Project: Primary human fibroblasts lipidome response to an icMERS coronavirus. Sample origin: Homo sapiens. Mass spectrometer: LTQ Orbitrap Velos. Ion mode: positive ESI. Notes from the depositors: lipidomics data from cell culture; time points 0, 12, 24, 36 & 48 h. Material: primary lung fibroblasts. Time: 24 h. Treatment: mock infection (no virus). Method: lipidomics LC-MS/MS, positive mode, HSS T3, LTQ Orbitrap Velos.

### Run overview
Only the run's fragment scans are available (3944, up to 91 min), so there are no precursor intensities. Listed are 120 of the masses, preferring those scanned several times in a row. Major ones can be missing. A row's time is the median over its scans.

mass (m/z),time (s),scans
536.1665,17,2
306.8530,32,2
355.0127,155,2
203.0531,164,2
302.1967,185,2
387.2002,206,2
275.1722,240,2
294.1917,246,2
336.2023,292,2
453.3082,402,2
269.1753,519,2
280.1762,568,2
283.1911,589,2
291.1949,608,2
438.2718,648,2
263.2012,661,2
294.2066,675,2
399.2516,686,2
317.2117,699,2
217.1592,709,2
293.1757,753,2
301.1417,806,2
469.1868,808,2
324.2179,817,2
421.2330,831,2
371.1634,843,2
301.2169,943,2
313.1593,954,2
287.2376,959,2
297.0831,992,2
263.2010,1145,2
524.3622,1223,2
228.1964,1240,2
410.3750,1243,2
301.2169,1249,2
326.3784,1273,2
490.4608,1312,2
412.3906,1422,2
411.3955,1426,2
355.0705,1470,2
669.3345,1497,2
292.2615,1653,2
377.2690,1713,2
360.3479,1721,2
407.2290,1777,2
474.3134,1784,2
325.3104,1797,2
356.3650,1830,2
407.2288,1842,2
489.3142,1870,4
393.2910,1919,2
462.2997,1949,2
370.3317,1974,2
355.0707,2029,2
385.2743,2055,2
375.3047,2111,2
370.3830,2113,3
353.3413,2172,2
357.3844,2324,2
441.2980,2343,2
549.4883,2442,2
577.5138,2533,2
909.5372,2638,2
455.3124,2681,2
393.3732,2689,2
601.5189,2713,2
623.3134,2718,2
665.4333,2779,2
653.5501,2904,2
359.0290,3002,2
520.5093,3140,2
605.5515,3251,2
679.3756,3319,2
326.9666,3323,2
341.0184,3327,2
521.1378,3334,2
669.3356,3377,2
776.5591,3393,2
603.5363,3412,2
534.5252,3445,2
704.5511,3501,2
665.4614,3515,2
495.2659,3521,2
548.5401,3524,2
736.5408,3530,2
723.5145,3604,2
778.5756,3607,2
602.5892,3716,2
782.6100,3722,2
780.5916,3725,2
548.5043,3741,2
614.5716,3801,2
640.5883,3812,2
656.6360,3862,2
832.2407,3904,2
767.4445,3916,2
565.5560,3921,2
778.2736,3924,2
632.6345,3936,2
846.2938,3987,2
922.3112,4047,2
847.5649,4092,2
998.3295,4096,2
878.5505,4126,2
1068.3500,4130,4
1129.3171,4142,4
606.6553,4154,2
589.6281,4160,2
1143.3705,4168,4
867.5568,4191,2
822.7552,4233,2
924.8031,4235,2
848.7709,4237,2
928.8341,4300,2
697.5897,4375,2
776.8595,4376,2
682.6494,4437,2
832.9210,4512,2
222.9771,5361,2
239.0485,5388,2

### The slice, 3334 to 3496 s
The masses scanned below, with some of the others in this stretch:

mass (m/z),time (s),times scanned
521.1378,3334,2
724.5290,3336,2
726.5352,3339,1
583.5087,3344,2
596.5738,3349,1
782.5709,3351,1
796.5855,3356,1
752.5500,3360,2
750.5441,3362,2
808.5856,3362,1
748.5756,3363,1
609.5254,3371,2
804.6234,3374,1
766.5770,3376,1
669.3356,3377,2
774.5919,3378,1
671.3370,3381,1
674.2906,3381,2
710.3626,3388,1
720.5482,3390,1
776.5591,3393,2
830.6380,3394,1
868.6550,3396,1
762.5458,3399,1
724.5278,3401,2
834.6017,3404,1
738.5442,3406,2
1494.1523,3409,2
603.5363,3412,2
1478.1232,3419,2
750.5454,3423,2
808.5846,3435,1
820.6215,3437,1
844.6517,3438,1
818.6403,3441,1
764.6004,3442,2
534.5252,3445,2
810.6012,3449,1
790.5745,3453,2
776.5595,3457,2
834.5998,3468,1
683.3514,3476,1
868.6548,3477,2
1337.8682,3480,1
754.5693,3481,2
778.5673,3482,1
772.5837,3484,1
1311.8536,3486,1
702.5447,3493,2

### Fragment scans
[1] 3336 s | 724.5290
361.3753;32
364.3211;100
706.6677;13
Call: Ion formula C41H75NO7P+; adduct and structure open. Class: Glycerophospholipids. A better scan would help confirm this.
Peak assignments: 364.3211 = C23H42NO2+

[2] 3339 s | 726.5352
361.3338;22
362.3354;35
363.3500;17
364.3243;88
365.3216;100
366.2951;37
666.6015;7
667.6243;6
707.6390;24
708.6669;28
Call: Ion formula C41H75NO7P+; adduct and structure open. What was isolated is the M+2 isotope of that ion.

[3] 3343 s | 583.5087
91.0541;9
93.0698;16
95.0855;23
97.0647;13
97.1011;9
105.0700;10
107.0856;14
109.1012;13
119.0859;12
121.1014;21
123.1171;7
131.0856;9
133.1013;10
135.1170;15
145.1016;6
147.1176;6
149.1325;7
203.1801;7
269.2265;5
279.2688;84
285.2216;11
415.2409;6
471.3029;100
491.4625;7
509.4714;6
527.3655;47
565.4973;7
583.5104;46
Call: By mass alone: 149.1325 C11H17+, 147.1176 C11H15+, 145.1016 C11H13+, 135.1170 C10H15+, 133.1013 C10H13+, 131.0856 C10H11+, 123.1171 C9H15+, 121.1014 C9H13+, 119.0859 C9H11+, 109.1012 C8H13+, 107.0856 C8H11+, 105.0700 C8H9+, 97.1011 C7H13+, 95.0855 C7H11+, 93.0698 C7H9+, 91.0541 C7H7+.

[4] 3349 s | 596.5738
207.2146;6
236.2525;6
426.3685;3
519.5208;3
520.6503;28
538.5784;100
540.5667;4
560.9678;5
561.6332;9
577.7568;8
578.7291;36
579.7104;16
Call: Likely inorganic or metal-containing ion.

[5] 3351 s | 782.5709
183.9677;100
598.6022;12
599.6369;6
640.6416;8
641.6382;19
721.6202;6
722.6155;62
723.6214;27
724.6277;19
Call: Best ion formula, uncertain: C44H81NO8P+. Much of the strong signal is not assigned to this ion.

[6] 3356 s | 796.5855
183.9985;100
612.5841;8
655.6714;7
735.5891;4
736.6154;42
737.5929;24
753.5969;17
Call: Best ion formula, uncertain: C45H83NO8P+. A better scan would help confirm this.

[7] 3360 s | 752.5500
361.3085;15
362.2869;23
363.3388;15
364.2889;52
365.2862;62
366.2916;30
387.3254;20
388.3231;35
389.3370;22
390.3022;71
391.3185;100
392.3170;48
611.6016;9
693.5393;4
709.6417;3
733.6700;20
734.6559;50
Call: Best ion formula, uncertain: C43H77NO7P+. What was isolated is the M+2 isotope of that ion.

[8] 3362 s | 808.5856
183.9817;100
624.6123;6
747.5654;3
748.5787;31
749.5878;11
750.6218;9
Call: Best ion formula, uncertain: C46H83NO8P+. A better scan would help confirm this. Much of the strong signal is not assigned to this ion.

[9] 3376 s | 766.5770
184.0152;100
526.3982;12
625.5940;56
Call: Best ion formula, uncertain: C44H81NO7P+. A better scan would help confirm this.
Peak assignments: 184.0152 = C7H7NO3P+; 625.5940 = C43H77O2+ (loss of CH4NO5P)

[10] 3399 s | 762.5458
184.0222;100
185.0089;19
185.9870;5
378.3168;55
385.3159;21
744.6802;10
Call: Best ion formula, uncertain: C44H77NO7P+. A better scan would help confirm this.

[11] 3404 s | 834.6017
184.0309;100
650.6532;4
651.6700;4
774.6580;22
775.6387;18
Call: Likely formula C48H84NO8P ([M+H]+, ion C48H85NO8P+).

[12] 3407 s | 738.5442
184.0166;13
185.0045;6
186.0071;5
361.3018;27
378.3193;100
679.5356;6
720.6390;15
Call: Best ion formula, uncertain: C42H77NO7P+. A better scan would help confirm this.

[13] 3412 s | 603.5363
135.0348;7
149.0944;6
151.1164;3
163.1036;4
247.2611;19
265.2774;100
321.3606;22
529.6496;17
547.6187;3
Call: Best ion formula, uncertain: C39H71O4+. A better scan would help confirm this. Much of the strong signal is not assigned to this ion.

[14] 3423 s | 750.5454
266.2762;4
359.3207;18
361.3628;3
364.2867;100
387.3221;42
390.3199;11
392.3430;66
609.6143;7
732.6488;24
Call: Ion formula C43H77NO7P+; adduct and structure open. A better scan would help confirm this.
Peak assignments: 364.2867 = C22H38NO3+

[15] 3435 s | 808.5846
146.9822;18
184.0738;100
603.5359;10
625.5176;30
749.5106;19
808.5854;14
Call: Likely formula C46H82NO8P ([M+H]+, ion C46H83NO8P+). A better scan would help confirm this.
Peak assignments: 184.0738 = C5H15NO4P+; 603.5359 = C39H71O4+; 749.5106 = C43H74O8P+ (loss of C3H9N); 808.5854 = C46H83NO8P+ (precursor)

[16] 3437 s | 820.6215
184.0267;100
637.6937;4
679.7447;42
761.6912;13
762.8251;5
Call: Best ion formula, uncertain: C48H87NO7P+.

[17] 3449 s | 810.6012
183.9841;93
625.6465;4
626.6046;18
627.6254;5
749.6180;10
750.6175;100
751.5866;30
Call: Best ion formula, uncertain: C46H85NO8P+.
Peak assignments: 751.5866 = C44H82NO6P+•

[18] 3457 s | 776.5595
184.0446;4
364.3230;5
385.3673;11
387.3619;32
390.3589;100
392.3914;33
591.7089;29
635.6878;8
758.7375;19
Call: Likely formula C45H80NO8P ([M+H-H2O]+, ion C45H79NO7P+).
Peak assignments: 364.3230 = C23H42NO2+; 385.3673 = C24H49O3+; 387.3619 = C27H47O+; 390.3589 = C22H48NO4+

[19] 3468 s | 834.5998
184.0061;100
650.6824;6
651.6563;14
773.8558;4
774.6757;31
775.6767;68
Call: Best ion formula, uncertain: C48H85NO8P+. A better scan would help confirm this.

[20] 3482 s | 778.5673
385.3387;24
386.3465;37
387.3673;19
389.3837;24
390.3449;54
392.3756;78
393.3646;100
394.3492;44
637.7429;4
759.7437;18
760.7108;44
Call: Best ion formula, uncertain: C45H79NO7P+. What was isolated is the M+2 isotope of that ion.

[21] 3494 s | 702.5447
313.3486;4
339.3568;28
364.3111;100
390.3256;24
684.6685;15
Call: Ion formula C39H77NO7P+; adduct and structure open. Class: Glycerophospholipids. A better scan would help confirm this.

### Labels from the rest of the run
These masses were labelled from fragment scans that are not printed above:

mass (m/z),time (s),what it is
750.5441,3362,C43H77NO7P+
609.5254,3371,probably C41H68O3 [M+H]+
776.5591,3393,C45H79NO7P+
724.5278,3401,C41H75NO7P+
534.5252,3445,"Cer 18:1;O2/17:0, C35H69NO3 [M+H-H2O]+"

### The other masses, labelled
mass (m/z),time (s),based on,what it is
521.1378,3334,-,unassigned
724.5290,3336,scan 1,probably C41H75NO7P+
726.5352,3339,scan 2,perhaps an isotope peak of C41H75NO7P+
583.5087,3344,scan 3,unassigned
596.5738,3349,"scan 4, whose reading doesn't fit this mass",unassigned
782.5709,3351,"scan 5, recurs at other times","tentatively C44H81NO8P+ (the spectrum may be mixed) (perhaps background, or a peak's tail)"
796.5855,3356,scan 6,tentatively C45H83NO8P+
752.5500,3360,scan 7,perhaps an isotope peak of C43H77NO7P+
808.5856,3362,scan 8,tentatively C46H83NO8P+ (the spectrum may be mixed)
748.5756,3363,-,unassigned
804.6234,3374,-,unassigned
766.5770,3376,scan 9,tentatively C44H81NO7P+
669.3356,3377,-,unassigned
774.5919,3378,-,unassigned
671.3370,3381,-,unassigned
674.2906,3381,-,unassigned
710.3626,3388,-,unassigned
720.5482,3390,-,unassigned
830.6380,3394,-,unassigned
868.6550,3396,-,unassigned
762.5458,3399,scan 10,tentatively C44H77NO7P+
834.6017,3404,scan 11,probably C48H84NO8P [M+H]+
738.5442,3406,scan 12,tentatively C42H77NO7P+
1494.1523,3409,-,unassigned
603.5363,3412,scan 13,tentatively C39H71O4+ (the spectrum may be mixed)
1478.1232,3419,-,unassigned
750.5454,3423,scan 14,probably C43H77NO7P+
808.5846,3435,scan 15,probably C46H82NO8P [M+H]+
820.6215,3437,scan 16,tentatively C48H87NO7P+
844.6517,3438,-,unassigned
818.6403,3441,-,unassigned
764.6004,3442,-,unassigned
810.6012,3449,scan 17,tentatively C46H85NO8P+
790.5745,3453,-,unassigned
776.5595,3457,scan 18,probably C45H80NO8P [M+H-H2O]+
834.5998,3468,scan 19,tentatively C48H85NO8P+
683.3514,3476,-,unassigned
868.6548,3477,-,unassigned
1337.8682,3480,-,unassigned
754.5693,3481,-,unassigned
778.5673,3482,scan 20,perhaps an isotope peak of C45H79NO7P+
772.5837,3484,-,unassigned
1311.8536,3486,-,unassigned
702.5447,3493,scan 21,probably C39H77NO7P+